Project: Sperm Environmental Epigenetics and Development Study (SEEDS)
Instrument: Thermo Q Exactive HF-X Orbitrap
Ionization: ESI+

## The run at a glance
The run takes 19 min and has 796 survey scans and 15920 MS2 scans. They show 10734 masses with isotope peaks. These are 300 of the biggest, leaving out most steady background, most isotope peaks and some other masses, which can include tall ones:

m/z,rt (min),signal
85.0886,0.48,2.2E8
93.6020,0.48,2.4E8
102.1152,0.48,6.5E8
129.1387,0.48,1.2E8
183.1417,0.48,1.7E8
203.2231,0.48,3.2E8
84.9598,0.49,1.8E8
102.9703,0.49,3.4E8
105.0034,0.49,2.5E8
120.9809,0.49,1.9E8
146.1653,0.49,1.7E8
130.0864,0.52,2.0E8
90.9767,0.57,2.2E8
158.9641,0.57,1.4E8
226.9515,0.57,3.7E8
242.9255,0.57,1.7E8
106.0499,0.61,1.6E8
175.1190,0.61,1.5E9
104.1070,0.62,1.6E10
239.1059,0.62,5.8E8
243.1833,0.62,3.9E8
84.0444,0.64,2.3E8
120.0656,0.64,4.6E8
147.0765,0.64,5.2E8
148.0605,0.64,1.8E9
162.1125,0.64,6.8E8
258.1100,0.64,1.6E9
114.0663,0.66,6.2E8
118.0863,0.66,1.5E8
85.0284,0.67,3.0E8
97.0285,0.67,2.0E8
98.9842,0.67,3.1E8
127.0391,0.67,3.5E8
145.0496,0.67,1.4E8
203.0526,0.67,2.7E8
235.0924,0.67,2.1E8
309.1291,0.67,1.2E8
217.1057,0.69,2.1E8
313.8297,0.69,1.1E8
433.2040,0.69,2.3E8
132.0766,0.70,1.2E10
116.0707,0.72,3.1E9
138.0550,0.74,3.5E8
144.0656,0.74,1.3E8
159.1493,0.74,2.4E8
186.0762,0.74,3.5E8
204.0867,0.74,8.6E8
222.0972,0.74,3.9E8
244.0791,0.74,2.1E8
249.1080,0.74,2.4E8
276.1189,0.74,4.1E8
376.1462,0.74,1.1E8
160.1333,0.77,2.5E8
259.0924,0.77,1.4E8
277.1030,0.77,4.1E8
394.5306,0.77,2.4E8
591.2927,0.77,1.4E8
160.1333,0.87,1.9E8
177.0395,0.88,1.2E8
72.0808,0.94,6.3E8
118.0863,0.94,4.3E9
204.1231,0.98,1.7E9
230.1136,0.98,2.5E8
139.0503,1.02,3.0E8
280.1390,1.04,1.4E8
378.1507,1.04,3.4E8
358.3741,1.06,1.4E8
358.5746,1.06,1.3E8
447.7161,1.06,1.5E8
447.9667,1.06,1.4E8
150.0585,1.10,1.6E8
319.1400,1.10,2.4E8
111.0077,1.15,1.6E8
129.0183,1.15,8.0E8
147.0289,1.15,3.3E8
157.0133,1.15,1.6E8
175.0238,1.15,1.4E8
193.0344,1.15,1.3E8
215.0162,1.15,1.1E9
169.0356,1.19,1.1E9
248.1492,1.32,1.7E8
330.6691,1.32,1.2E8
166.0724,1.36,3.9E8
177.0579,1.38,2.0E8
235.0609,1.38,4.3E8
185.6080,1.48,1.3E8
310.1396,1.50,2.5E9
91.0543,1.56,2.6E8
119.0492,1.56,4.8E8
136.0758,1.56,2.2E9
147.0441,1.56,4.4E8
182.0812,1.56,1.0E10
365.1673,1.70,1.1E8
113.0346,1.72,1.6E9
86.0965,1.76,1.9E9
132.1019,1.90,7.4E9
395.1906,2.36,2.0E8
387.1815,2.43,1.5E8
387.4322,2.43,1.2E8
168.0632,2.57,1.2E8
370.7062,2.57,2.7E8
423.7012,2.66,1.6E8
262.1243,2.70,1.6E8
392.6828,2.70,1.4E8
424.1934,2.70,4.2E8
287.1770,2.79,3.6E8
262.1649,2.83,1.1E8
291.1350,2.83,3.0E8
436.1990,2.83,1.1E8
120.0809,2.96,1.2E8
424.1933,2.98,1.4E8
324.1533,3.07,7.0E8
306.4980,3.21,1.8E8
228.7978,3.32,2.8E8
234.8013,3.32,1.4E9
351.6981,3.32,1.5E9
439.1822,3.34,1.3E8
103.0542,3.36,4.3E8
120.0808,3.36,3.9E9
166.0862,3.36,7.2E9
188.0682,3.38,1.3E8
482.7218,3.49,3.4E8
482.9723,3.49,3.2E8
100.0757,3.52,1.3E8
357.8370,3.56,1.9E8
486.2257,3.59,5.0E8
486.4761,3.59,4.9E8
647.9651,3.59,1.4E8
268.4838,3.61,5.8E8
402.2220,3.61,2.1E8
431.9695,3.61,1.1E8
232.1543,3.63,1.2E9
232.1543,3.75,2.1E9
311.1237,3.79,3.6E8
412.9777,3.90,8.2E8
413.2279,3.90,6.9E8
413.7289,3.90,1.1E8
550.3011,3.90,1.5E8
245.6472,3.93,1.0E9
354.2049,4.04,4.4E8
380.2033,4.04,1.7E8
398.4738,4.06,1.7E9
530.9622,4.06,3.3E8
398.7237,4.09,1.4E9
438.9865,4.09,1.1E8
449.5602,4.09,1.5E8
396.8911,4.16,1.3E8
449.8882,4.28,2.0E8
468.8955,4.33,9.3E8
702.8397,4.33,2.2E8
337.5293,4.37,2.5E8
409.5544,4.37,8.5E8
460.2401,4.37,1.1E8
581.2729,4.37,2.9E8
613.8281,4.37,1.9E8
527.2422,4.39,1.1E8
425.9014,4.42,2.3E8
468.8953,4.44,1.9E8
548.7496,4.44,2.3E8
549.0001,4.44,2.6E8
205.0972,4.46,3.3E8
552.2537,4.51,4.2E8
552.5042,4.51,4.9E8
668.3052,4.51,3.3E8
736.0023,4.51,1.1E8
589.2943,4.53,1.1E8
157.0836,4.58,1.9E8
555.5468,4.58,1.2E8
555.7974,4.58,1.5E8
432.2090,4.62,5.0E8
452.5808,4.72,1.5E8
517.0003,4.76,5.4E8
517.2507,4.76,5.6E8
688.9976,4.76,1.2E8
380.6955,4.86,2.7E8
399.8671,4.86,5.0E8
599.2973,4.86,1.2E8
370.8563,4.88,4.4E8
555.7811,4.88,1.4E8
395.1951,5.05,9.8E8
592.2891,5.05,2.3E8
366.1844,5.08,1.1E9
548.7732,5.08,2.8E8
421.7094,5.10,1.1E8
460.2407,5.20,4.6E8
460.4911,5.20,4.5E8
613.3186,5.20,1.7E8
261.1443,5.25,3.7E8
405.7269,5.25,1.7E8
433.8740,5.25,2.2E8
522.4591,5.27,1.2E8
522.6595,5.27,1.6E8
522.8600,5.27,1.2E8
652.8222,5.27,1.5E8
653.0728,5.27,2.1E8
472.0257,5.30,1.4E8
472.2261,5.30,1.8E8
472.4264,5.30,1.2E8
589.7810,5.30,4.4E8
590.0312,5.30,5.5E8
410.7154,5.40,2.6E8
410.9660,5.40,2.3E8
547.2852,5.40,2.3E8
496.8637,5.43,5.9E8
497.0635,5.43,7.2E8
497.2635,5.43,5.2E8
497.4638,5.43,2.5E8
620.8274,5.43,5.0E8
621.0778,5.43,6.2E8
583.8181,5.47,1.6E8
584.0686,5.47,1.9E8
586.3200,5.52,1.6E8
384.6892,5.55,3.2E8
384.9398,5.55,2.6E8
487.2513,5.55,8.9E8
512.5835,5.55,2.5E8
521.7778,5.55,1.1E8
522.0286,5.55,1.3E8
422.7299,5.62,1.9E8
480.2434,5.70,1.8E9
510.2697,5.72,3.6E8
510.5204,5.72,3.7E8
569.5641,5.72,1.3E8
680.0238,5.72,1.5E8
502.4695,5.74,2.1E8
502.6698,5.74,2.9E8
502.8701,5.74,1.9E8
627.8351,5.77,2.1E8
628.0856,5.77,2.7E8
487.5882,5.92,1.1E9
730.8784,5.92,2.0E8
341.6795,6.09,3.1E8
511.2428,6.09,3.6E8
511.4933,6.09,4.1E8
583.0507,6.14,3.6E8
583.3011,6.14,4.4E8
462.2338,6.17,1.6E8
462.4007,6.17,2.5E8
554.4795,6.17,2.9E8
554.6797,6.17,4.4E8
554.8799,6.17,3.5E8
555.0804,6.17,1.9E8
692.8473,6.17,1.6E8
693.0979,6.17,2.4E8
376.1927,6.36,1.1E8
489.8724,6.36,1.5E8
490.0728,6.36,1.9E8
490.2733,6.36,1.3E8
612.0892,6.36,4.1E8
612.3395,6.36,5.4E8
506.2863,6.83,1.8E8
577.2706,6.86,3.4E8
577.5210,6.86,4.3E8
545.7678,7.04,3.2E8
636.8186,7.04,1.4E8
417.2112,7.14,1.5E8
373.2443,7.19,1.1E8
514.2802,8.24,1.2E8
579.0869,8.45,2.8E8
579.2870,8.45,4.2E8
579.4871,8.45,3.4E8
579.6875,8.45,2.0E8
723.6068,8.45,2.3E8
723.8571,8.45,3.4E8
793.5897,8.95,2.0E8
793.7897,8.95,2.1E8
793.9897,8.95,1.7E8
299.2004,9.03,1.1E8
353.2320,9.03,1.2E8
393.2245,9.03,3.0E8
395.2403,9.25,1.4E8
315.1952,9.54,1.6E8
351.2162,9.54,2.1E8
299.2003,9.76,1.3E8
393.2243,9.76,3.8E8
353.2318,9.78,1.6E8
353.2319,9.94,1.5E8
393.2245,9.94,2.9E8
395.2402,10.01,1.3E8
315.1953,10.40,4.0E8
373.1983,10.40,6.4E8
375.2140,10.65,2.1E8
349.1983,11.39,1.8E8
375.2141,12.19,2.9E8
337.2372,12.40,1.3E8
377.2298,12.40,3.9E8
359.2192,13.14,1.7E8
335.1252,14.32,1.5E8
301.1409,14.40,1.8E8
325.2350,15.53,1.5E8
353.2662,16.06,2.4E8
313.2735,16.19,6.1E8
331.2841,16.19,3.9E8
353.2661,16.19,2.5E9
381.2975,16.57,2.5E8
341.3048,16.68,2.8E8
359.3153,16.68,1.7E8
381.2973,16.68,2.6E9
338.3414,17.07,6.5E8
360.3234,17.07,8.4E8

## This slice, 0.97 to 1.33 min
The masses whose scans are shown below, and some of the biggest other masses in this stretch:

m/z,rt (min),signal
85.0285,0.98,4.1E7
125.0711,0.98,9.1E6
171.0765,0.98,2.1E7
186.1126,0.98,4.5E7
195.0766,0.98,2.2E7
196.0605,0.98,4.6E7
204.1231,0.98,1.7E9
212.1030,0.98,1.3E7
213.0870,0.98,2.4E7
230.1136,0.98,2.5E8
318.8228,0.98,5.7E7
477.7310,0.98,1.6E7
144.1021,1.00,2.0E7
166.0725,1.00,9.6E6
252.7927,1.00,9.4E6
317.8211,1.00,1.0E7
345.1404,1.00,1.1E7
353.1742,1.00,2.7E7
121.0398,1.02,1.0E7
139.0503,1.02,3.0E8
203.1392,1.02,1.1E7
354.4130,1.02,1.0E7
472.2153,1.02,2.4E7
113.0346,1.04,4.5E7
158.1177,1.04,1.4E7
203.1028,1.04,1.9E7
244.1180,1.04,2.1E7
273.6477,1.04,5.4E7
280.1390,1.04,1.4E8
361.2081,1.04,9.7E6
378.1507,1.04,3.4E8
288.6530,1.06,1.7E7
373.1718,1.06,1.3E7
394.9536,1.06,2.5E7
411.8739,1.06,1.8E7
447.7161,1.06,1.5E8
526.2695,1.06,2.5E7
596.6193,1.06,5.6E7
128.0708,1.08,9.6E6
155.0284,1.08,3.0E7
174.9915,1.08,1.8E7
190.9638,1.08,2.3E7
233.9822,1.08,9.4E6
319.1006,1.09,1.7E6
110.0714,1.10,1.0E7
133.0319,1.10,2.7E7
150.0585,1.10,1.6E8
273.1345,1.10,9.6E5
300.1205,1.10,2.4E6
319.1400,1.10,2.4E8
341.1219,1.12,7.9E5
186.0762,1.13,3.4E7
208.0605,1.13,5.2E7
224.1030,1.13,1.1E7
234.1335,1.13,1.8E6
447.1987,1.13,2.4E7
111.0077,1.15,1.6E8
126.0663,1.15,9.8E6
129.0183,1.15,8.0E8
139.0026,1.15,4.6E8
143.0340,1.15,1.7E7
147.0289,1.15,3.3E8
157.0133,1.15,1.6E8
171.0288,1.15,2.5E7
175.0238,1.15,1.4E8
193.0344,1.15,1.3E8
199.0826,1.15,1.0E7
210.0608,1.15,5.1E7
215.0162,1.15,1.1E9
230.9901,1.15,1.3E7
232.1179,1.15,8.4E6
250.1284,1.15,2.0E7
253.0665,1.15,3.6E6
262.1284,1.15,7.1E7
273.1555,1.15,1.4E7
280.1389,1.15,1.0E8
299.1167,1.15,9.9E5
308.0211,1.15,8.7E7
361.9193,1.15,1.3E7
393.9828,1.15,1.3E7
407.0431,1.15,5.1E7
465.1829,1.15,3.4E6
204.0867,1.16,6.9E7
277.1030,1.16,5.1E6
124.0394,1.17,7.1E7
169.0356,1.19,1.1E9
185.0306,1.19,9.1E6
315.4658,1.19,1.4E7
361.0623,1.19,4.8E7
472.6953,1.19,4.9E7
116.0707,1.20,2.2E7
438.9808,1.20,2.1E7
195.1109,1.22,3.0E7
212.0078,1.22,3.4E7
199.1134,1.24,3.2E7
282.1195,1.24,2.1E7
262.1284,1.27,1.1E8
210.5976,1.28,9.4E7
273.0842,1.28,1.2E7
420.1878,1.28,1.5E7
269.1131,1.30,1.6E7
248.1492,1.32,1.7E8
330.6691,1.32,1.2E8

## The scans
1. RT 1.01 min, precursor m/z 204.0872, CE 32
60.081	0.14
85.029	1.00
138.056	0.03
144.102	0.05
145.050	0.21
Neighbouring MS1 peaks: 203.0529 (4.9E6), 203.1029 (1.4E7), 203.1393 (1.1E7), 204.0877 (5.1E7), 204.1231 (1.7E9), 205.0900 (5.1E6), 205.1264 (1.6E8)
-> Ion formula C8H14NO5+; adduct and structure open.
Peak formulas, by exact mass:
- 60.081 C3H10N+
- 85.029 C4H5O2+
- 145.050 C6H9O4+ loss of C2H5NO

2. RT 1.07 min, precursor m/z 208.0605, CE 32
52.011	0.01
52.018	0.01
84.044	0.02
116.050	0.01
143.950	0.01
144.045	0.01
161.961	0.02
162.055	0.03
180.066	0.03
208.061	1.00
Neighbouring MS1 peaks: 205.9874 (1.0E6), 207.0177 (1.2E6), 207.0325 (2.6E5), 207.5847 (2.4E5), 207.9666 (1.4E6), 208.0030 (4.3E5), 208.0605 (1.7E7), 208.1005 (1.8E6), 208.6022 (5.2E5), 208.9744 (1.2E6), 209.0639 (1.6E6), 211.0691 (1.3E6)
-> Ion formula C10H10NO4+; adduct and structure open.
Peak formulas, by exact mass:
- 52.018 C3H2N+
- 84.044 C4H6NO+
- 116.050 C8H6N+ loss of C2H4O4
- 144.045 C9H6NO+ loss of CH2O2 + H2O
- 162.055 C9H8NO2+ loss of CH2O2
- 180.066 C9H10NO3+ loss of CO
- 208.061 C10H10NO4+ (precursor)
Possible structures for C10H9NO4 [M+H]+ (probability):
- 0.10 5-(3-carboxyprop-1-enyl)pyridine-2-carboxylic acid, O=C(O)CC=Cc1ccc(C(=O)O)nc1
- 0.90 something else

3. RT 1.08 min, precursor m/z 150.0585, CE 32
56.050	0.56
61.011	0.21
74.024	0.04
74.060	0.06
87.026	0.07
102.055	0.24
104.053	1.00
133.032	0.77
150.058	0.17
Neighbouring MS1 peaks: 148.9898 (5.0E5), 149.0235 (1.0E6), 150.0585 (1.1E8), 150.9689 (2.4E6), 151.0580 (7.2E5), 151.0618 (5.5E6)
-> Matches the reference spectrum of Methionine. Formula C5H11NO2S, ion [M+H]+, structure CSCCC(N)C(=O)O. Compound class: Carboxylic acids and derivatives.
Peak formulas, by exact mass:
- 56.050 C3H6N+ loss of C2H6O2S
- 61.011 C2H5S+ loss of C3H7NO2
- 74.024 C2H4NO2+ loss of C3H8S
- 74.060 C3H8NO+ loss of C2H4OS
- 87.026 C4H7S+ loss of CH5NO2
- 102.055 C4H8NO2+ loss of CH4S
- 104.053 C4H10NS+ loss of CH2O2
- 133.032 C5H9O2S+ loss of NH3
- 150.058 C5H12NO2S+ (precursor)

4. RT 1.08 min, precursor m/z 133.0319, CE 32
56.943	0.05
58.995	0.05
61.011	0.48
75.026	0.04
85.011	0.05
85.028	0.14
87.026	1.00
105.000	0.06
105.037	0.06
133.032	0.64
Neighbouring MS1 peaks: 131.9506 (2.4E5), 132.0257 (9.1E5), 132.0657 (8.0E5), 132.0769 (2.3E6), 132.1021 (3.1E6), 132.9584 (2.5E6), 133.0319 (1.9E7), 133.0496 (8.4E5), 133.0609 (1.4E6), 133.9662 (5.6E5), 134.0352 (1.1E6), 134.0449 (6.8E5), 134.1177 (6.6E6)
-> Elutes with scan 3, and together they fit one molecule, C5H11NO2S, as [M+H]+ there and [M+H-NH3]+ here. That would make the ion C5H9O2S+.
Peak formulas, by exact mass:
- 58.995 C2H3S+ loss of C3H6O2
- 61.011 C2H5S+ loss of C3H4O2
- 75.026 C3H7S+ loss of C2H2O2
- 85.011 C4H5S+ loss of CH4O2
- 85.028 C4H5O2+ loss of CH4S
- 87.026 C4H7S+ loss of CH2O2
- 105.000 C3H5O2S+ loss of C2H4
- 105.037 C4H9OS+ loss of CO
- 133.032 C5H9O2S+ (precursor)

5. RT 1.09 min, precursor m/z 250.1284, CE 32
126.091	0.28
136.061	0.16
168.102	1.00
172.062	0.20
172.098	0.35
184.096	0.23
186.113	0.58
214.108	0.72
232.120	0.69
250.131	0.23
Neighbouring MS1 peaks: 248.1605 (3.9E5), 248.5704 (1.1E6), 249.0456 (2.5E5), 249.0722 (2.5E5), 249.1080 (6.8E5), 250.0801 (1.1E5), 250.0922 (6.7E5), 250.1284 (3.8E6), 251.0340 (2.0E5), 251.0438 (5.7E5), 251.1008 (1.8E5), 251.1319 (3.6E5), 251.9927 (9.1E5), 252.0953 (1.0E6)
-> Likely formula C10H19NO6 ([M+H]+, ion C10H20NO6+). Likely class: Carboxylic acids and derivatives.
Peak formulas, by exact mass:
- 126.091 C7H12NO+
- 136.061 C4H10NO4+
- 168.102 C9H14NO2+
- 172.062 C7H10NO4+
- 172.098 C8H14NO3+ loss of C2H6O3
- 186.113 C9H16NO3+ loss of CH2O2 + H2O
- 214.108 C10H16NO4+ loss of 2 H2O
- 250.131 C10H20NO6+ (precursor)
Possible structures for C10H19NO6 [M+H]+ (probability):
- 0.09 CC(C)C(NC(C=O)C(O)C(O)CO)C(=O)O (in silico)
- 0.05 CC(C)C(NCC(=O)C(O)C(O)CO)C(=O)O
- 0.86 something else

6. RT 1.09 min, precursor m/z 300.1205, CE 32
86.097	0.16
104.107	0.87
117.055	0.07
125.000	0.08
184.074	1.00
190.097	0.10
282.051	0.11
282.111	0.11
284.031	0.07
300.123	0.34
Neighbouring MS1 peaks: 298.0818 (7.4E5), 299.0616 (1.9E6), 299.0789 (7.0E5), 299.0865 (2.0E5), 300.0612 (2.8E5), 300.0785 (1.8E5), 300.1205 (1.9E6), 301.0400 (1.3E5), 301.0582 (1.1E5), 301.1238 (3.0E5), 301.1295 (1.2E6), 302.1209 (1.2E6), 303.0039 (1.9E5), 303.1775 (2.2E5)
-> Likely the lipid LPC 2:0 (C10H22NO7P, [M+H]+).
Peak formulas, by exact mass:
- 86.097 C5H12N+
- 104.107 C5H14NO+
- 117.055 C5H9O3+
- 125.000 C2H6O4P+
- 184.074 C5H15NO4P+
- 282.111 C10H21NO6P+ loss of H2O
- 300.123 C10H23NO7P+ (precursor)

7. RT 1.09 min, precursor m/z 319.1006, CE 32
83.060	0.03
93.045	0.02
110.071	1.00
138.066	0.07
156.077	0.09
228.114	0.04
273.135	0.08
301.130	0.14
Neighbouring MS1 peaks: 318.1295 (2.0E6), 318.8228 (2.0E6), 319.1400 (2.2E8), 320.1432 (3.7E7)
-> Fragments with one fitting formula: 156.077 C6H10N3O2+, 138.066 C6H8N3O+, 110.071 C5H8N3+. Often a marker: 110.071 (histidine immonium); isomers are possible. Formula candidates: C12H16N4NaO5+ 0.08. The spectrum may be mixed.

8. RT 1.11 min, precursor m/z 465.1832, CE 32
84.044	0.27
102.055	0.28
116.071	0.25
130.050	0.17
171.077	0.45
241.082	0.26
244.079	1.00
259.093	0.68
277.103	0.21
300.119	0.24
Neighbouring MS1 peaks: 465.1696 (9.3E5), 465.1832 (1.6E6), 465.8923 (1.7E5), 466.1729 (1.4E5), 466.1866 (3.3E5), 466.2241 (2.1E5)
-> Likely formula C17H28N4O11 ([M+H]+, ion C17H29N4O11+). Likely class: Polypeptides.
Peak formulas, by exact mass:
- 84.044 C4H6NO+
- 102.055 C4H8NO2+
- 116.071 C5H10NO2+
- 130.050 C5H8NO3+
- 171.077 C7H11N2O3+
- 241.082 C10H13N2O5+
- 259.093 C10H15N2O6+
- 277.103 C10H17N2O7+
- 300.119 C12H18N3O6+
Possible structures for C17H28N4O11 [M+H]+ (probability):
- 0.18 CC(O)C(NC(=O)C(N)CO)C(=O)NC(CCC(=O)O)C(=O)NC(CCC(=O)O)C(=O)O (in silico)
- 0.82 something else

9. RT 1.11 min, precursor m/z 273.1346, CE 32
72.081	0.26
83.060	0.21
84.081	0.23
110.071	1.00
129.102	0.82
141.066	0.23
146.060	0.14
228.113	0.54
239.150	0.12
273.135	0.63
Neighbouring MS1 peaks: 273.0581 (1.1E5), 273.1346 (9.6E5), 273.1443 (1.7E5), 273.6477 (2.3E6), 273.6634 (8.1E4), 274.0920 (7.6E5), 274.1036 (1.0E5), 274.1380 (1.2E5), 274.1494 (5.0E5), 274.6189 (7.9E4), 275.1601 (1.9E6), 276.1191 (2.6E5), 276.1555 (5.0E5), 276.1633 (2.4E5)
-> Mass differences fit CH3NO to 228.113. Formula candidates: C14H17N4O2+ 0.94. The first would be C14H16N4O2 as [M+H]+. Assuming C14H17N4O2+: fragments: 228.113 C13H14N3O+, 146.060 C9H8NO+, 141.066 C6H9N2O2+, 129.102 C6H13N2O+, 110.071 C5H8N3+, 84.081 C5H10N+, 83.060 C4H7N2+, 72.081 C4H10N+. The spectrum may be mixed.

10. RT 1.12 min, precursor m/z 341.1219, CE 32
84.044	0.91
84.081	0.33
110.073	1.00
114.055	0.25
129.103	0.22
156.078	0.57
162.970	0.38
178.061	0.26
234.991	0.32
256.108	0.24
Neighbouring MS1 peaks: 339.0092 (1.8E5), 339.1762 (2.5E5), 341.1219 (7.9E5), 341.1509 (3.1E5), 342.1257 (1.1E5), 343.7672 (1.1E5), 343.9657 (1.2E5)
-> Tentatively histidyltyrosine, NC(Cc1cnc[nH]1)C(=O)NC(Cc1ccc(O)cc1)C(=O)O or a related isomer (C15H18N4O4, [M+Na]+). Likely class: Carboxylic acids and derivatives. This ion alone may not settle the call.
Peak formulas, by exact mass:
- 84.044 C4H6NO+
- 84.081 C5H10N+
- 114.055 C5H8NO2+
- 129.103 C6H13N2O+
- 156.078 C9H11NNa+
- 178.061 C8H8N3O2+
- 256.108 C14H14N3O2+ loss of CH4NNaO2

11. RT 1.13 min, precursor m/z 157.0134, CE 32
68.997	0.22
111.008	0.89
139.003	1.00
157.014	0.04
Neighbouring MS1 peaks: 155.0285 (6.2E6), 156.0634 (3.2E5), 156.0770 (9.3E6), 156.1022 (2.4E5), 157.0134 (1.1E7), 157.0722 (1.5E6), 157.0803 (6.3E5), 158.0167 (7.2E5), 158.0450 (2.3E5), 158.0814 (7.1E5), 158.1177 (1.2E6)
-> Ion formula C6H5O5+; adduct and structure open. Possibly formed in the source.
Peak formulas, by exact mass:
- 68.997 C3HO2+ loss of C3H4O3
- 111.008 C5H3O3+ loss of CH2O2
- 157.014 C6H5O5+ (precursor)

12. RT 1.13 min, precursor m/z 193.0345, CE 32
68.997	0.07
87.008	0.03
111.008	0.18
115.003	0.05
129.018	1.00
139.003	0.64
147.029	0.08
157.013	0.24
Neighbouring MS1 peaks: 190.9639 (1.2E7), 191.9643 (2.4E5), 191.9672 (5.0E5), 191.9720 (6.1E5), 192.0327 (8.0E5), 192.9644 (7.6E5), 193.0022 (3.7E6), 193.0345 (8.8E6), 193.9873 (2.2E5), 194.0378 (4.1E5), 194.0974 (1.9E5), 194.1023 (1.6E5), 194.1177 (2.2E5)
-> Level 2: Citric acid | C6H8O7 | [M+H]+ | O=C(O)CC(O)(CC(=O)O)C(=O)O. (Carboxylic acids and derivatives).
Peak formulas, by exact mass:
- 68.997 C3HO2+
- 87.008 C3H3O3+
- 111.008 C5H3O3+
- 115.003 C4H3O4+ loss of C2H6O3
- 129.018 C5H5O4+ loss of CH2O2 + H2O
- 147.029 C5H7O5+ loss of CH2O2
- 157.013 C6H5O5+ loss of 2 H2O

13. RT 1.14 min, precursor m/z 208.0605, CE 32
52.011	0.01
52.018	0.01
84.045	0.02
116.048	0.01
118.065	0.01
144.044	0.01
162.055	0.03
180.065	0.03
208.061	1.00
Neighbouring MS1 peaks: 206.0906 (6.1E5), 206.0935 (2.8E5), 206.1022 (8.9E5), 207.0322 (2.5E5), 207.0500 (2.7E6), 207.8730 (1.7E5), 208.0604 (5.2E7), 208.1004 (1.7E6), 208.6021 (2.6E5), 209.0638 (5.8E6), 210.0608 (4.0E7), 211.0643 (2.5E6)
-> Ion formula C10H10NO4+; adduct and structure open.
Peak formulas, by exact mass:
- 52.018 C3H2N+
- 84.045 C4H6NO+
- 118.065 C8H8N+ loss of C2H2O4
- 144.044 C9H6NO+ loss of CH2O2 + H2O
- 162.055 C9H8NO2+ loss of CH2O2
- 180.065 C9H10NO3+ loss of CO
- 208.061 C10H10NO4+ (precursor)

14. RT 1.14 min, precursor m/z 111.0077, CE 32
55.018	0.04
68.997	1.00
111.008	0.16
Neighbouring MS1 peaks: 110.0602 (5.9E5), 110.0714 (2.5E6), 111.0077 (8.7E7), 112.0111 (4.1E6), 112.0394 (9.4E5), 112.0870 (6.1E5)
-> Elutes with scan 11, whose fragments include this mass, so it may be a piece formed before the scan. Going by this scan only: Ion formula C5H3O3+; adduct and structure open.
Peak formulas, by exact mass:
- 68.997 C3HO2+ loss of C2H2O
- 111.008 C5H3O3+ (precursor)

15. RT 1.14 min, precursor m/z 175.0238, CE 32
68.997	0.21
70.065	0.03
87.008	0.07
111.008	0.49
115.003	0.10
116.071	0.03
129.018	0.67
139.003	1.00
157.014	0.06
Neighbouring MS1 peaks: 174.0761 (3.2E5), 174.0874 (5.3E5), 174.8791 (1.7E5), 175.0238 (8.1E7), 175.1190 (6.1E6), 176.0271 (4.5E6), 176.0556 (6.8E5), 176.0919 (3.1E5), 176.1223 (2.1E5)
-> Appears at about the same time as scan 12, and together they fit one molecule, C6H8O7, as [M+H]+ there and [M+H-H2O]+ here. The ion is then C6H7O6+.
Peak formulas, by exact mass:
- 68.997 C3HO2+
- 87.008 C3H3O3+ loss of C3H4O3
- 111.008 C5H3O3+ loss of CH2O2 + H2O
- 115.003 C4H3O4+ loss of C2H4O2
- 129.018 C5H5O4+ loss of CH2O2
- 157.014 C6H5O5+ loss of H2O

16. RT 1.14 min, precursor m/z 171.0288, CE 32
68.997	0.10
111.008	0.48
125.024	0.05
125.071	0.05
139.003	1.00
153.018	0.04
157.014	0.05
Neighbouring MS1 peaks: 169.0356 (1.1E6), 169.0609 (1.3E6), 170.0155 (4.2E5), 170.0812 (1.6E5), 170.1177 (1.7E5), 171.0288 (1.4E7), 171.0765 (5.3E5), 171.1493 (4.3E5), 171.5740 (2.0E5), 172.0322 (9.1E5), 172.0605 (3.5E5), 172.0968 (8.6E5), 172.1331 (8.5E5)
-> Ion formula C7H7O5+; adduct and structure open.
Peak formulas, by exact mass:
- 68.997 C3HO2+
- 111.008 C5H3O3+ loss of C2H4O2
- 125.024 C6H5O3+ loss of CH2O2
- 157.014 C6H5O5+ loss of CH2

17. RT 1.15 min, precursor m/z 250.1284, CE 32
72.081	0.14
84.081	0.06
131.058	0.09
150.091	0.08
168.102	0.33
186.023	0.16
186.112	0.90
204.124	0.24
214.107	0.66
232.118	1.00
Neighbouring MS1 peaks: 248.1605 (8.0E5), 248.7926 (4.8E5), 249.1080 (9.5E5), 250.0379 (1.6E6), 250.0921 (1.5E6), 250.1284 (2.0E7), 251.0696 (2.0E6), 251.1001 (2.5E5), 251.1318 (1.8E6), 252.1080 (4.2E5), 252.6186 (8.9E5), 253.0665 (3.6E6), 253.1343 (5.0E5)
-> Likely formula C10H19NO6 ([M+H]+, ion C10H20NO6+). Likely class: Carboxylic acids and derivatives.
Peak formulas, by exact mass:
- 72.081 C4H10N+
- 84.081 C5H10N+
- 150.091 C9H12NO+
- 168.102 C9H14NO2+
- 186.112 C9H16NO3+ loss of CH2O2 + H2O
- 204.124 C9H18NO4+ loss of CH2O2
- 214.107 C10H16NO4+ loss of 2 H2O
- 232.118 C10H18NO5+ loss of H2O
Possible structures for C10H19NO6 [M+H]+ (probability):
- 0.14 CC(C)C(NCC1(O)OCC(O)C1O)C(=O)O (in silico)
- 0.13 CC(C)C(NCC(=O)C(O)C(O)CO)C(=O)O
- 0.04 O=C(O)CCCCNCC1(O)OCC(O)C1O
- 0.69 something else

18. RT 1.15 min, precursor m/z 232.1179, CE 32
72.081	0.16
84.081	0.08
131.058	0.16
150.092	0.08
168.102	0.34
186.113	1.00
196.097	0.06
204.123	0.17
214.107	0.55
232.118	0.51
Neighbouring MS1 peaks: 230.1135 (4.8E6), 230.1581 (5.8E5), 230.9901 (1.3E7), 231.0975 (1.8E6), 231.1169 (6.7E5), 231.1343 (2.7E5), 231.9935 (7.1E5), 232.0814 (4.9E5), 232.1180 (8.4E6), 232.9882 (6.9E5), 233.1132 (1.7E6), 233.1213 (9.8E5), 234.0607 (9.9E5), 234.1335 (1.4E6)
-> Appears at about the same time as scan 5, and the two masses fit one molecule, C10H19NO6, as [M+H]+ there and [M+H-H2O]+ here. The ion is then C10H18NO5+.
Peak formulas, by exact mass:
- 72.081 C4H10N+
- 84.081 C5H10N+
- 150.092 C9H12NO+
- 168.102 C9H14NO2+ loss of CH2O2 + H2O
- 186.113 C9H16NO3+ loss of CH2O2
- 196.097 C10H14NO3+ loss of 2 H2O
- 204.123 C9H18NO4+ loss of CO
- 214.107 C10H16NO4+ loss of H2O
- 232.118 C10H18NO5+ (precursor)

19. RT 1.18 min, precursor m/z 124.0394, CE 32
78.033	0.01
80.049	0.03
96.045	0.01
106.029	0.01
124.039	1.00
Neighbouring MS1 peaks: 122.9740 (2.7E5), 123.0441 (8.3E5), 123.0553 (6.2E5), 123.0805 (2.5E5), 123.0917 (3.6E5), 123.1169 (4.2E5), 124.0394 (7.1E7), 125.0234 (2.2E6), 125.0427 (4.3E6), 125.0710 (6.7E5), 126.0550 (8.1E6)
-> [M+H]+ of C6H5NO2, probably nicotinic acid, O=C(O)c1cccnc1. Likely class: Pyridines and derivatives.
Peak formulas, by exact mass:
- 78.033 C5H4N+ loss of CH2O2
- 80.049 C5H6N+ loss of CO2
- 96.045 C5H6NO+ loss of CO
- 106.029 C6H4NO+ loss of H2O
- 124.039 C6H6NO2+ (precursor)
Possible structures for C6H5NO2 [M+H]+ (probability):
- 0.88 nicotinic acid, O=C(O)c1cccnc1
- 0.12 something else

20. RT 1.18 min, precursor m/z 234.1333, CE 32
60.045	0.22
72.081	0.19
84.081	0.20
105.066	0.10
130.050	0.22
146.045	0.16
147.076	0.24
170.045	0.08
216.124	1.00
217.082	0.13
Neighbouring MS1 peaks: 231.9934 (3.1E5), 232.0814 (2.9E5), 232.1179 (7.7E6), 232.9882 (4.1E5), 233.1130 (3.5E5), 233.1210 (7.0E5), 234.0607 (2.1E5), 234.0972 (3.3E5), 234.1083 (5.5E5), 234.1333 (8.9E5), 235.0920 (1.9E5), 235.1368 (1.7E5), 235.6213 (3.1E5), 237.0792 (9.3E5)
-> Ion formula C10H20NO5+; adduct and structure open.
Peak formulas, by exact mass:
- 60.045 C2H6NO+
- 72.081 C4H10N+
- 84.081 C5H10N+
- 130.050 C5H8NO3+
- 146.045 C5H8NO4+ loss of C5H12O
- 216.124 C10H18NO4+ loss of H2O

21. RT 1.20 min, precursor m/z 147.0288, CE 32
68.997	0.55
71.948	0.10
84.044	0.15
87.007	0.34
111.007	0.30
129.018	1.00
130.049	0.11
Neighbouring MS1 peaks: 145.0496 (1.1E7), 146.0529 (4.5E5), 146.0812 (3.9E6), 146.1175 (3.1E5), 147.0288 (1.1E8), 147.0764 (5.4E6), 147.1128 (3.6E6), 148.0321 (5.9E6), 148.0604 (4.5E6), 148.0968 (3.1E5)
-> Ion formula C5H7O5+; adduct and structure open. Possibly formed in the source.
Peak formulas, by exact mass:
- 68.997 C3HO2+ loss of C2H6O3
- 87.007 C3H3O3+ loss of C2H4O2
- 111.007 C5H3O3+ loss of 2 H2O
- 129.018 C5H5O4+ loss of H2O

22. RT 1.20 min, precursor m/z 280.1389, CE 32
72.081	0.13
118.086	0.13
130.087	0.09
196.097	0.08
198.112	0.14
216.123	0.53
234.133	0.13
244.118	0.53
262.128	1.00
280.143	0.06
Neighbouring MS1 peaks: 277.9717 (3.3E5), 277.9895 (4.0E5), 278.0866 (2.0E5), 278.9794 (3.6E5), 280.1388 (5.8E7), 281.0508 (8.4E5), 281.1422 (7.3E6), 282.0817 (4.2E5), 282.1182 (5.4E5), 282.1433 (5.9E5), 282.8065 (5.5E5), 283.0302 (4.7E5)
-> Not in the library, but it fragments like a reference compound (CC(C)CC(NC(C=O)C(O)C(O)C(O)CO)C(=O)O) offset by -14.0157 = -CH2. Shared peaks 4, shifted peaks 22. Likely C11H21NO7, observed as [M+H]+. Most simply one CH2 fewer (demethylated form or lower homolog), position undetermined. The formula is firmer than the structure.
Peak formulas, by exact mass:
- 72.081 C4H10N+
- 118.086 C5H12NO2+
- 196.097 C10H14NO3+
- 198.112 C10H16NO3+
- 216.123 C10H18NO4+ loss of CH2O2 + H2O
- 234.133 C10H20NO5+ loss of CH2O2
- 244.118 C11H18NO5+ loss of 2 H2O
- 262.128 C11H20NO6+ loss of H2O

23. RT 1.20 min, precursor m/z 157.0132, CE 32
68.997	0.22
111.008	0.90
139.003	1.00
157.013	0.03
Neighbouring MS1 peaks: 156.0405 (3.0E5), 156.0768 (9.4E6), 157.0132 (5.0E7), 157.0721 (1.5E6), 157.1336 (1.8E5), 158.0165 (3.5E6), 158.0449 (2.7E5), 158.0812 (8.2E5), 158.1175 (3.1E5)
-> Elutes with scan 12, and together they fit one molecule, C6H8O7, as [M+H]+ there and [M+H-2H2O]+ here. The ion is then C6H5O5+.
Peak formulas, by exact mass:
- 68.997 C3HO2+ loss of C3H4O3
- 111.008 C5H3O3+ loss of CH2O2
- 157.013 C6H5O5+ (precursor)

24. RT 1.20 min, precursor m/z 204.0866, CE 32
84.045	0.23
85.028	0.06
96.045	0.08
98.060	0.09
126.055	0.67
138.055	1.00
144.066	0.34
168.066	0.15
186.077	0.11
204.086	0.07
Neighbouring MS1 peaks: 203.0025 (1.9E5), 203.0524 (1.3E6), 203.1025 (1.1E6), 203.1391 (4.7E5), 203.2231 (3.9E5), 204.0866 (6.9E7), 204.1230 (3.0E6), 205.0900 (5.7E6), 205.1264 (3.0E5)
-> Ion formula C8H14NO5+; adduct and structure open. Likely class: Organooxygen compounds.
Peak formulas, by exact mass:
- 84.045 C4H6NO+
- 85.028 C4H5O2+
- 96.045 C5H6NO+
- 98.060 C5H8NO+
- 126.055 C6H8NO2+ loss of C2H6O3
- 138.055 C7H8NO2+
- 144.066 C6H10NO3+ loss of C2H4O2
- 168.066 C8H10NO3+ loss of 2 H2O
- 186.077 C8H12NO4+ loss of H2O
- 204.086 C8H14NO5+ (precursor)

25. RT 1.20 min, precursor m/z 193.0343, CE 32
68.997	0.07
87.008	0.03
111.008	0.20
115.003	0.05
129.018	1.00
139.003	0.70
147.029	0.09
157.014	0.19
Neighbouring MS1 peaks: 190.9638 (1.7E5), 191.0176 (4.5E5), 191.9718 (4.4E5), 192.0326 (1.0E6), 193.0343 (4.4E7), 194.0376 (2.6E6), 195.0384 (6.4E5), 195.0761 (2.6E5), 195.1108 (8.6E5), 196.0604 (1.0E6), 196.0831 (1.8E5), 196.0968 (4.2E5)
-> Neutral formula C6H8O7 ([M+H]+); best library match Citric acid, SMILES O=C(O)CC(O)(CC(=O)O)C(=O)O. Belongs to Organic acids and derivatives / Carboxylic acids and derivatives.
Peak formulas, by exact mass:
- 68.997 C3HO2+
- 87.008 C3H3O3+
- 111.008 C5H3O3+
- 115.003 C4H3O4+ loss of C2H6O3
- 129.018 C5H5O4+ loss of CH2O2 + H2O
- 147.029 C5H7O5+ loss of CH2O2
- 157.014 C6H5O5+ loss of 2 H2O

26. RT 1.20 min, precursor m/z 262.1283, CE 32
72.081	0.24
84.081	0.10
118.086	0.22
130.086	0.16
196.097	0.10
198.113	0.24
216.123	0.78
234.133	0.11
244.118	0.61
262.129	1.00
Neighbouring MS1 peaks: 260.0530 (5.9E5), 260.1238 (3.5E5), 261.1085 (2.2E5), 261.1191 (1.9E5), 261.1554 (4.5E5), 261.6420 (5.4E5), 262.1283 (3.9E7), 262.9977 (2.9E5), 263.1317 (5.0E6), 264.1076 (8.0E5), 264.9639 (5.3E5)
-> Appears at about the same time as scan 22, and together they fit one molecule, C11H21NO7, as [M+H]+ there and [M+H-H2O]+ here. The ion is then C11H20NO6+.
Peak formulas, by exact mass:
- 72.081 C4H10N+
- 84.081 C5H10N+
- 118.086 C5H12NO2+
- 130.086 C6H12NO2+
- 196.097 C10H14NO3+
- 198.113 C10H16NO3+ loss of CH2O2 + H2O
- 216.123 C10H18NO4+ loss of CH2O2
- 234.133 C10H20NO5+ loss of CO
- 244.118 C11H18NO5+ loss of H2O
- 262.129 C11H20NO6+ (precursor)

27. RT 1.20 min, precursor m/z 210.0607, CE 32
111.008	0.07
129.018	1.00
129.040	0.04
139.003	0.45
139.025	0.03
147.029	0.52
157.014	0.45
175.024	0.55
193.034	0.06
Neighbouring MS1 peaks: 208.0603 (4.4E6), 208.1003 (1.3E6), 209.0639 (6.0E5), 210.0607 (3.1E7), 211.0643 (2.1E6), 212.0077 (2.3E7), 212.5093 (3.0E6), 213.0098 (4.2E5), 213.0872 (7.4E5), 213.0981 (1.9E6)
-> Elutes with scan 12, and the two masses fit one molecule, C6H8O7, as [M+H]+ there and [M+NH4]+ here. Level 2: Citric acid | C6H8O7 | [M+NH4]+ | C(C(=O)O)C(O)(CC(=O)O)C(=O)O. Belongs to Carboxylic acids and derivatives.
Peak formulas, by exact mass:
- 111.008 C5H3O3+
- 129.018 C5H5O4+
- 147.029 C5H7O5+ loss of CH5NO2
- 157.014 C6H5O5+ loss of 2 H2O + NH3
- 175.024 C6H7O6+ loss of H2O + NH3
- 193.034 C6H9O7+ loss of NH3

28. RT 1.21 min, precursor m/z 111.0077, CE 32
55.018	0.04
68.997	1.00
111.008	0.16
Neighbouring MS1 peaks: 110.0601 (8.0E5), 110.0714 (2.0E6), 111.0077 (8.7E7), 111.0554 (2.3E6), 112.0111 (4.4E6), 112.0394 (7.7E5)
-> Elutes with scan 25, whose fragments include this mass, so it may be a piece broken off in the ion source. Going by this scan only: Ion formula C5H3O3+; adduct and structure open.
Peak formulas, by exact mass:
- 55.018 C3H3O+ loss of C2O2
- 68.997 C3HO2+ loss of C2H2O
- 111.008 C5H3O3+ (precursor)

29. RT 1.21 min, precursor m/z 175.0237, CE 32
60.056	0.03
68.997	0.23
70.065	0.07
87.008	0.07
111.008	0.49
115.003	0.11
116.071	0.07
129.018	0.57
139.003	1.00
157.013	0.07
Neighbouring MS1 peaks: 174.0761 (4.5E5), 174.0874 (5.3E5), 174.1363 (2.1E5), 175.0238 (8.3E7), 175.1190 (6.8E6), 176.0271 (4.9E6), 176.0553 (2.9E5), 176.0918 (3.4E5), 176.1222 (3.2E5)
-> Comes out with scan 12, and together they fit one molecule, C6H8O7, as [M+H]+ there and [M+H-H2O]+ here. The ion is then C6H7O6+.
Peak formulas, by exact mass:
- 68.997 C3HO2+
- 87.008 C3H3O3+ loss of C3H4O3
- 111.008 C5H3O3+ loss of CH2O2 + H2O
- 115.003 C4H3O4+ loss of C2H4O2
- 129.018 C5H5O4+ loss of CH2O2
- 157.013 C6H5O5+ loss of H2O

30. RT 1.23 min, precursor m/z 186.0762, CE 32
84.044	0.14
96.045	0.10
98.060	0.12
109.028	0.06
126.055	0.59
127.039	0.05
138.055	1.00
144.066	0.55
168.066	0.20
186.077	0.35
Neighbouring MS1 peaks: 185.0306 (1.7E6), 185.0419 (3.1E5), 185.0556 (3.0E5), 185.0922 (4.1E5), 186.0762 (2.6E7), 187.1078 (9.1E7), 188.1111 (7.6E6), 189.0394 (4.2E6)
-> Ion formula C8H12NO4+; adduct and structure open. Likely class: Organooxygen compounds. Possibly formed in the source.
Peak formulas, by exact mass:
- 84.044 C4H6NO+
- 96.045 C5H6NO+ loss of C3H6O3
- 98.060 C5H8NO+ loss of C3H4O3
- 109.028 C6H5O2+ loss of C2H7NO2
- 126.055 C6H8NO2+ loss of C2H4O2
- 127.039 C6H7O3+ loss of C2H5NO
- 138.055 C7H8NO2+ loss of CH4O2
- 144.066 C6H10NO3+ loss of C2H2O
- 168.066 C8H10NO3+ loss of H2O
- 186.077 C8H12NO4+ (precursor)

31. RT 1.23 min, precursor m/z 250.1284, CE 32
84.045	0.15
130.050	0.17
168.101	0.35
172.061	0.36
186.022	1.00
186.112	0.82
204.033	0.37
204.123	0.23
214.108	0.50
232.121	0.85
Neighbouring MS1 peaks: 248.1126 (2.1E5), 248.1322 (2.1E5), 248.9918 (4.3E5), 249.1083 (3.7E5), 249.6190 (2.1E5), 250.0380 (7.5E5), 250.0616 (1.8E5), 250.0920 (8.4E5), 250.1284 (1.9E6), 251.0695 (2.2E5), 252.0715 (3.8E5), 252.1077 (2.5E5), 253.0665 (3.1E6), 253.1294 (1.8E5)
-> Ion formula C10H20NO6+; adduct and structure open. This ion alone may not settle the call. The spectrum may be mixed.
Peak formulas, by exact mass:
- 84.045 C4H6NO+
- 130.050 C5H8NO3+
- 168.101 C9H14NO2+
- 172.061 C7H10NO4+
- 186.112 C9H16NO3+ loss of CH2O2 + H2O
- 204.123 C9H18NO4+ loss of CH2O2
- 214.108 C10H16NO4+ loss of 2 H2O

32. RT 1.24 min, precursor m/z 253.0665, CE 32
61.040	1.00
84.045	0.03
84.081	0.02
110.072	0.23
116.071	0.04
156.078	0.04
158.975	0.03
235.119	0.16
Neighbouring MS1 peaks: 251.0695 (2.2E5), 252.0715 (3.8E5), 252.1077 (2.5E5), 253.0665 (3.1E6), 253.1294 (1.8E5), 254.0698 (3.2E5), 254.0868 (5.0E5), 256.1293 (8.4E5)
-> Tentative composition C7H13N2O8+.
Peak formulas, by exact mass:
- 116.071 C5H10NO2+

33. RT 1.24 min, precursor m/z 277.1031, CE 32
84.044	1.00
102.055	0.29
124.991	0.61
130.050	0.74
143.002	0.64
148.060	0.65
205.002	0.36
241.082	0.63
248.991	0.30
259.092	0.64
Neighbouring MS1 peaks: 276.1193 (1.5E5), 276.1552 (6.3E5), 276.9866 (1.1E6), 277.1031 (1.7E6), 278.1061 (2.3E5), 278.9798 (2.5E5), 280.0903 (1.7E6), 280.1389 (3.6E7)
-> Tentatively Glu-glu, NC(CCC(=O)O)C(=O)NC(CCC(=O)O)C(=O)O or a related isomer (C10H16N2O7, [M+H]+). Likely class: Carboxylic acids and derivatives.
Peak formulas, by exact mass:
- 84.044 C4H6NO+
- 102.055 C4H8NO2+
- 130.050 C5H8NO3+
- 148.060 C5H10NO4+
- 241.082 C10H13N2O5+ loss of 2 H2O
- 259.092 C10H15N2O6+ loss of H2O

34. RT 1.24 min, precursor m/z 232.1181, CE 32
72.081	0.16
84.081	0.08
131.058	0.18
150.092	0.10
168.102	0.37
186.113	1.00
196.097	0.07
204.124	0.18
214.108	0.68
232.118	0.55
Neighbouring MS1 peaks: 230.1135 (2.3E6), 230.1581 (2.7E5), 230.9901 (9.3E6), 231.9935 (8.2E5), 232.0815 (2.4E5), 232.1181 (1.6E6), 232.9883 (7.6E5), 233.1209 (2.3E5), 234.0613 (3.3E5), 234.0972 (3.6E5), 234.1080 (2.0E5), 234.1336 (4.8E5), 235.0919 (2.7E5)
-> Comes out with scan 5, and together they fit one molecule, C10H19NO6, as [M+H]+ there and [M+H-H2O]+ here. The ion is then C10H18NO5+.
Peak formulas, by exact mass:
- 84.081 C5H10N+
- 168.102 C9H14NO2+ loss of CH2O2 + H2O
- 186.113 C9H16NO3+ loss of CH2O2
- 204.124 C9H18NO4+ loss of CO
- 214.108 C10H16NO4+ loss of H2O
- 232.118 C10H18NO5+ (precursor)

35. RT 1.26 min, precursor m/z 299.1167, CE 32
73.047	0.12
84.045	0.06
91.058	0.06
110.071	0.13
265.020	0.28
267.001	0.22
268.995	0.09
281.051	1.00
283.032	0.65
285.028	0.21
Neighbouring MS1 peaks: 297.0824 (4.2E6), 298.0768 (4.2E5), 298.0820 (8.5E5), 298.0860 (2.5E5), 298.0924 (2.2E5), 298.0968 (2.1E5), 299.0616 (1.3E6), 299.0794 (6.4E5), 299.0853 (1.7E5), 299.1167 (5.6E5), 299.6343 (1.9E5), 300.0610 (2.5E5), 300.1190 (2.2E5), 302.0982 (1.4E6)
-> Fragments with one fitting formula: 110.071 C5H8N3+, 84.045 C4H6NO+. The spectrum may be mixed.

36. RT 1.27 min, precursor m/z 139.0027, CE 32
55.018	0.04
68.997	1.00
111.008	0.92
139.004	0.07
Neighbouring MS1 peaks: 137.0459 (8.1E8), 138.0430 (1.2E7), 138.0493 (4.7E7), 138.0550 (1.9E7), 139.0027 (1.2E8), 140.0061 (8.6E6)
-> Ion formula C6H3O4+; adduct and structure open.
Peak formulas, by exact mass:
- 68.997 C3HO2+ loss of C3H2O2
- 111.008 C5H3O3+ loss of CO
- 139.004 C6H3O4+ (precursor)
Possible structures for C6H4O5 [M+H-H2O]+ (probability):
- 0.05 2-hydroxy-6-oxopyran-4-carboxylic acid, O=C(O)c1cc(O)oc(=O)c1
- 0.05 4-hydroxy-6-oxopyran-3-carboxylic acid, O=C(O)c1coc(=O)cc1O
- 0.04 4-hydroxy-6-oxopyran-2-carboxylic acid, O=C(O)c1cc(O)cc(=O)o1
- 0.86 something else

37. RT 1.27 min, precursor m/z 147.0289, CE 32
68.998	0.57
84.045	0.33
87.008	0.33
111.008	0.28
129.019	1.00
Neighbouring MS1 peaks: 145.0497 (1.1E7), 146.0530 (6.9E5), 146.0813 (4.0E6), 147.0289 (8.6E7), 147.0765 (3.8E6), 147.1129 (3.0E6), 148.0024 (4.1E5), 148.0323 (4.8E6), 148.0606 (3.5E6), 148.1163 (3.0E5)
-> [M+H]+ of C5H6O5, probably Acetonedicarboxylic acid, O=C(O)CC(=O)CC(=O)O.
Peak formulas, by exact mass:
- 68.998 C3HO2+ loss of C2H6O3
- 87.008 C3H3O3+ loss of C2H4O2
- 111.008 C5H3O3+ loss of 2 H2O
- 129.019 C5H5O4+ loss of H2O
Possible structures for C5H6O5 [M+H]+ (probability):
- 0.81 Acetonedicarboxylic acid, O=C(O)CC(=O)CC(=O)O
- 0.19 something else

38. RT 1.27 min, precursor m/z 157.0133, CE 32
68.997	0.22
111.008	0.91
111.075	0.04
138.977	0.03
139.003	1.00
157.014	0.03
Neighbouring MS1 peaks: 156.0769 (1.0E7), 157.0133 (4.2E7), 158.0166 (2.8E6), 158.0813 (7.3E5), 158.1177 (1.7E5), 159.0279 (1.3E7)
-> Elutes with scan 12, and together they fit one molecule, C6H8O7, as [M+H]+ there and [M+H-2H2O]+ here. The ion is then C6H5O5+.
Peak formulas, by exact mass:
- 68.997 C3HO2+ loss of C3H4O3
- 111.008 C5H3O3+ loss of CH2O2
- 157.014 C6H5O5+ (precursor)

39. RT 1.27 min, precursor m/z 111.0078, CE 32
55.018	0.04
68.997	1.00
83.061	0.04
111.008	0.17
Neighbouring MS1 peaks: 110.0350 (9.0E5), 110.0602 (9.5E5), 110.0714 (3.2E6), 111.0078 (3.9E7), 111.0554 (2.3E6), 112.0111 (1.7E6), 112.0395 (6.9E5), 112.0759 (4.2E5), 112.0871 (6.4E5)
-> Comes out with scan 25, whose fragments include this mass, so it may be a piece broken off in the ion source. Going by this scan only: Ion formula C5H3O3+; adduct and structure open.
Peak formulas, by exact mass:
- 55.018 C3H3O+ loss of C2O2
- 68.997 C3HO2+ loss of C2H2O
- 111.008 C5H3O3+ (precursor)

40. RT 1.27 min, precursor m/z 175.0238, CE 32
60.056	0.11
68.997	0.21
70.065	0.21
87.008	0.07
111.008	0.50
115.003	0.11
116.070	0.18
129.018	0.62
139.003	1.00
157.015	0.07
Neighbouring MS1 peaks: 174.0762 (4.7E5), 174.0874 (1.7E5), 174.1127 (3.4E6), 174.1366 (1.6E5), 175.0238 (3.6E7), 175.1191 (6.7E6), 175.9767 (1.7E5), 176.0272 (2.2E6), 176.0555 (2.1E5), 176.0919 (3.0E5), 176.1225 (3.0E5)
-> Comes out with scan 12, and the two masses fit one molecule, C6H8O7, as [M+H]+ there and [M+H-H2O]+ here. Going by this scan only: Mass differences fit 2 H2O to 139.003, CH2O2 to 129.018, C2H4O2 to 115.003, CH2O2 + H2O to 111.008. Fragments with one fitting formula: 129.018 C5H5O4+, 115.003 C4H3O4+, 111.008 C5H3O3+, 87.008 C3H3O3+.

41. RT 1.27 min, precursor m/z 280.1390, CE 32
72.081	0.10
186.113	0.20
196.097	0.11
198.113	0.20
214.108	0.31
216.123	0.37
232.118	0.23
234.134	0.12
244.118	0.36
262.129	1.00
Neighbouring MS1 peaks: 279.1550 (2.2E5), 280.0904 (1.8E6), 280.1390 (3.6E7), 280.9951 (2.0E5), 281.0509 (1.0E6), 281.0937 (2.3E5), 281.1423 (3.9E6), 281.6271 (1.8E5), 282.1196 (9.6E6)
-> Tentatively CC(C)C(NC(C=O)C(O)C(O)C(O)CO)C(=O)O or a related isomer (C11H21NO7, [M+H]+). Likely class: Carboxylic acids and derivatives.
Peak formulas, by exact mass:
- 72.081 C4H10N+
- 186.113 C9H16NO3+ loss of C2H6O4
- 196.097 C10H14NO3+
- 198.113 C10H16NO3+
- 214.108 C10H16NO4+
- 216.123 C10H18NO4+ loss of CH2O2 + H2O
- 232.118 C10H18NO5+ loss of CH4O2
- 234.134 C10H20NO5+ loss of CH2O2
- 244.118 C11H18NO5+ loss of 2 H2O
- 262.129 C11H20NO6+ loss of H2O
Possible structures for C11H21NO7 [M+H]+ (probability):
- 0.20 CC(C)C(NC(C=O)C(O)C(O)C(O)CO)C(=O)O
- 0.05 CC(C)C(NCC(=O)C(O)C(O)C(O)CO)C(=O)O
- 0.03 N-(1-Deoxy-1-fructosyl)valine, CC(C)C(NCC1(O)OC(CO)C(O)C1O)C(=O)O
- 0.72 something else

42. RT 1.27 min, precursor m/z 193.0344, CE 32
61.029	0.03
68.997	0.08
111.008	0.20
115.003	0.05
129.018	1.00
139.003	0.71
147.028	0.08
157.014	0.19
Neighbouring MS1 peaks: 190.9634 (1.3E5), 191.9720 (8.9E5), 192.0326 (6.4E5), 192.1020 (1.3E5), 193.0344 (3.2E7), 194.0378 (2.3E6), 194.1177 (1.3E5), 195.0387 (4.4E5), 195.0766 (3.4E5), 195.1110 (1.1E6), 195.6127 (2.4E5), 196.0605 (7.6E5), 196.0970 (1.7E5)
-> Putatively Citric acid (C6H8O7, [M+H]+): O=C(O)CC(O)(CC(=O)O)C(=O)O. Class: Carboxylic acids and derivatives.
Peak formulas, by exact mass:
- 68.997 C3HO2+
- 111.008 C5H3O3+
- 115.003 C4H3O4+ loss of C2H6O3
- 129.018 C5H5O4+ loss of CH2O2 + H2O
- 147.028 C5H7O5+ loss of CH2O2
- 157.014 C6H5O5+ loss of 2 H2O

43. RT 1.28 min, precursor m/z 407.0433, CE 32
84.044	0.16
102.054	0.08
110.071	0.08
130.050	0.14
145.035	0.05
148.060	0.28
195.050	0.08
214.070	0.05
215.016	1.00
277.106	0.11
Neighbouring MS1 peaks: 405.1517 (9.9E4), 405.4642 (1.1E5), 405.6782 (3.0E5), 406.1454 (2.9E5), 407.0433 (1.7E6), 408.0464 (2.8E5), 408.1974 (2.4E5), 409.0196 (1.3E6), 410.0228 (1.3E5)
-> Comes out with scan 12, and the two masses fit one molecule, C6H8O7, as [M+H]+ there and [2M+Na]+ here. So this ion is probably C12H16NaO14+.
Peak formulas, by exact mass:
- 195.050 C6H11O7+
- 215.016 C6H8NaO7+

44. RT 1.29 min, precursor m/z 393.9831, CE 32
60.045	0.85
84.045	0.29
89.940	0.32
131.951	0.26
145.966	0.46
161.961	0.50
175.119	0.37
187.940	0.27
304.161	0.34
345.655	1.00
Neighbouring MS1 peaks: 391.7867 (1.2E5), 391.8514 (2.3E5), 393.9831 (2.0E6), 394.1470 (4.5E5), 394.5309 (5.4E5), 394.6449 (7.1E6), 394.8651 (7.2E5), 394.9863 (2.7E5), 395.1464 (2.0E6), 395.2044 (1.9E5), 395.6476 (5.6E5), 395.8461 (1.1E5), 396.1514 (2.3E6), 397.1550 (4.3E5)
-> Reads as inorganic or metal-containing ion. The spectrum may be mixed.

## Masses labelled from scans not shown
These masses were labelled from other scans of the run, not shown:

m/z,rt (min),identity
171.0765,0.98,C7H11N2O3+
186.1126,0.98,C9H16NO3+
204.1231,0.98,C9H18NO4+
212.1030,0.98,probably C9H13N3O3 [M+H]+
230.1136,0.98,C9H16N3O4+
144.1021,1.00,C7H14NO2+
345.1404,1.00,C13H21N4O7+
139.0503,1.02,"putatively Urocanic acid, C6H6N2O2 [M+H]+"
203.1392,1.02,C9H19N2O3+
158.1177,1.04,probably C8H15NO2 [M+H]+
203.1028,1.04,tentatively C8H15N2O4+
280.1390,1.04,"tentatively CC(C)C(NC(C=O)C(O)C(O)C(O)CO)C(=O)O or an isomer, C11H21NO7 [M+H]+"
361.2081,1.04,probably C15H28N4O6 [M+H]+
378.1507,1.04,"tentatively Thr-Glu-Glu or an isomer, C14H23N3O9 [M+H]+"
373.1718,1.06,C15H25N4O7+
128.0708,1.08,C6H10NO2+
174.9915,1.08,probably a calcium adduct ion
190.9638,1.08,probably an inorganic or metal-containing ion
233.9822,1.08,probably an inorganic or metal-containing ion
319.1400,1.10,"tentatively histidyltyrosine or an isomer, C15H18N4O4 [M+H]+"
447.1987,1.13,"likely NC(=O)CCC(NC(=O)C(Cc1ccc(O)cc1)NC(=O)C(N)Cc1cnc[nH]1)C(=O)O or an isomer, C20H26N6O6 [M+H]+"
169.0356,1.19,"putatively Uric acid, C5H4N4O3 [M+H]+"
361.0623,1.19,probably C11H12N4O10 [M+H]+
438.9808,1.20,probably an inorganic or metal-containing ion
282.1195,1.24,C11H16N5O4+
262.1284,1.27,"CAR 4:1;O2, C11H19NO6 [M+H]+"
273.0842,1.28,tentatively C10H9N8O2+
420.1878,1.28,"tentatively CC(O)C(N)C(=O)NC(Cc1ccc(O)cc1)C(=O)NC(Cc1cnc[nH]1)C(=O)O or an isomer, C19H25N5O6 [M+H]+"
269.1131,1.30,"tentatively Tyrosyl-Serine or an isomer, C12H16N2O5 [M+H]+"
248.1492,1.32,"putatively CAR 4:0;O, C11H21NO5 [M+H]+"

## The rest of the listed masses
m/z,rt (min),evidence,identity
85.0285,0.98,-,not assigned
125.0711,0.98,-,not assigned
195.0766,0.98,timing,probably [M+H-H2O]+ of the molecule that gives 230.1136 (C9H12N2O4)
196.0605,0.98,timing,probably [M+H-NH3]+ of the molecule that gives 230.1136 (C9H12N2O4)
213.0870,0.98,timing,probably [M+H]+ of the molecule that gives 230.1136 (C9H12N2O4)
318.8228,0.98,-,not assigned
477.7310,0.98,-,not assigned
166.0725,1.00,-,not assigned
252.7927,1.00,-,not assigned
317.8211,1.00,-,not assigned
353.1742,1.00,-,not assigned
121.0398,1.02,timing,probably [M+H-H2O]+ of the molecule that gives 139.0503 (putatively Urocanic acid)
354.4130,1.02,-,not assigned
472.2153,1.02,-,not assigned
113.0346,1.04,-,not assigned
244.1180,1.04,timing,probably [M+H-2H2O]+ of the molecule that gives 280.1390 (tentatively CC(C)C(NC(C=O)C(O)C(O)C(O)CO)C(=O)O or an isomer)
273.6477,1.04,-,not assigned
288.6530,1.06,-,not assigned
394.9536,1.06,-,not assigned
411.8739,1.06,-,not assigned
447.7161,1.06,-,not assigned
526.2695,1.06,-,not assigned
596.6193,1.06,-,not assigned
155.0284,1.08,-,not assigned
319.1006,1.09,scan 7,not assigned
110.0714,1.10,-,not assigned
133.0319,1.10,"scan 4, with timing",probably [M+H-NH3]+ of the molecule that gives 150.0585 (putatively Methionine)
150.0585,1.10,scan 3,"putatively Methionine, C5H11NO2S [M+H]+"
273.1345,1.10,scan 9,not assigned
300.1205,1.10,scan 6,"likely LPC 2:0, C10H22NO7P [M+H]+, often an added standard"
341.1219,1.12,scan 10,"tentatively histidyltyrosine or an isomer, C15H18N4O4 [M+Na]+"
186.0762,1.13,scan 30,C8H12NO4+
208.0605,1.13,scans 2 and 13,C10H10NO4+
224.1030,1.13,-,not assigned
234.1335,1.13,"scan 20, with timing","C10H20NO5+, probably an in-source fragment of the molecule that gives 280.1389 (tentatively CC(C)C(NC(C=O)C(O)C(O)C(O)CO)C(=O)O or an isomer)"
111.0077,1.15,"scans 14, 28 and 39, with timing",probably [M+H-2H2O]+ of the molecule that gives 147.0289 (likely Acetonedicarboxylic acid)
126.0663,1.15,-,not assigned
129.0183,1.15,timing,probably [M+H-H2O]+ of the molecule that gives 147.0289 (likely Acetonedicarboxylic acid)
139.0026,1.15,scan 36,C6H3O4+
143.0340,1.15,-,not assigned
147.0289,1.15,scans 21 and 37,"likely Acetonedicarboxylic acid, C5H6O5 [M+H]+"
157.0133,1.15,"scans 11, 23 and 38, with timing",probably [M+H-2H2O]+ of the molecule that gives 193.0344 (putatively Citric acid)
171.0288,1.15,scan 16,C7H7O5+
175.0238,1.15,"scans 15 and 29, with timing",probably [M+H-H2O]+ of the molecule that gives 193.0344 (putatively Citric acid)
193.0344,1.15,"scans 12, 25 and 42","putatively Citric acid, C6H8O7 [M+H]+"
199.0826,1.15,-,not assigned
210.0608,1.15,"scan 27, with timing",probably [M+NH4]+ of the molecule that gives 193.0344 (putatively Citric acid)
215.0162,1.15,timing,probably [M+Na]+ of the molecule that gives 193.0344 (putatively Citric acid)
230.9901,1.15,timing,probably [M+K]+ of the molecule that gives 193.0344 (putatively Citric acid)
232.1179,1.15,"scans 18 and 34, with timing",probably [M+H-H2O]+ of the molecule that gives 250.1284 (C10H19NO6)
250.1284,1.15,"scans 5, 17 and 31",probably C10H19NO6 [M+H]+
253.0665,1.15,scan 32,tentatively C7H13N2O8+
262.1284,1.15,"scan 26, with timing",probably [M+H-H2O]+ of the molecule that gives 280.1389 (tentatively CC(C)C(NC(C=O)C(O)C(O)C(O)CO)C(=O)O or an isomer)
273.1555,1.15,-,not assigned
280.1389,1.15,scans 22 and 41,"tentatively CC(C)C(NC(C=O)C(O)C(O)C(O)CO)C(=O)O or an isomer, C11H21NO7 [M+H]+"
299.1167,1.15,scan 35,not assigned
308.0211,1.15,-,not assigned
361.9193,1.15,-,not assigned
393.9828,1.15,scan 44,probably an inorganic or metal-containing ion
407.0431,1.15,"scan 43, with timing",probably [2M+Na]+ of the molecule that gives 193.0344 (putatively Citric acid)
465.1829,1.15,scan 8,probably C17H28N4O11 [M+H]+
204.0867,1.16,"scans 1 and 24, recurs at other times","C8H14NO5+ (perhaps background, or a peak's tail)"
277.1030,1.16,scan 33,"tentatively Glu-glu or an isomer, C10H16N2O7 [M+H]+"
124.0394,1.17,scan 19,"likely nicotinic acid, C6H5NO2 [M+H]+"
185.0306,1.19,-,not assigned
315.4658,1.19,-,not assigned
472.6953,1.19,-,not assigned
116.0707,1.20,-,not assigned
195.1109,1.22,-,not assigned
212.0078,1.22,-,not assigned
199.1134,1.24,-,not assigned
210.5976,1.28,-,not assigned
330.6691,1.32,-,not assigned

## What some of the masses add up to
- At 0.98 min, 4 masses probably come from one molecule, C9H12N2O4: 230.1136 [M+NH4]+, 213.0870 [M+H]+, 195.0766 [M+H-H2O]+ and 196.0605 [M+H-NH3]+.
- At 1.02 min, 2 masses probably come from one molecule, putatively Urocanic acid (C6H6N2O2): 139.0503 [M+H]+ and 121.0398 [M+H-H2O]+.
- At 1.04 min, 2 masses probably come from one molecule, tentatively CC(C)C(NC(C=O)C(O)C(O)C(O)CO)C(=O)O or an isomer (C11H21NO7): 280.1390 [M+H]+ and 244.1180 [M+H-2H2O]+.
- At 1.10 min, 2 masses probably come from one molecule, putatively Methionine (C5H11NO2S): 150.0585 [M+H]+ and 133.0319 [M+H-NH3]+.
- At 1.15 min, 3 masses probably come from one molecule, likely Acetonedicarboxylic acid (C5H6O5): 147.0289 [M+H]+, 129.0183 [M+H-H2O]+ and 111.0077 [M+H-2H2O]+.
- At 1.15 min, 7 masses probably come from one molecule, putatively Citric acid (C6H8O7): 193.0344 [M+H]+, 215.0162 [M+Na]+, 210.0608 [M+NH4]+, 230.9901 [M+K]+, 175.0238 [M+H-H2O]+, 157.0133 [M+H-2H2O]+ and 407.0431 [2M+Na]+.
- At 1.15 min, 3 masses probably come from one molecule, tentatively CC(C)C(NC(C=O)C(O)C(O)C(O)CO)C(=O)O or an isomer (C11H21NO7): 280.1389 [M+H]+, 262.1284 [M+H-H2O]+ and 234.1335 fragment.
- At 1.15 min, 2 masses probably come from one molecule, C10H19NO6: 250.1284 [M+H]+ and 232.1179 [M+H-H2O]+.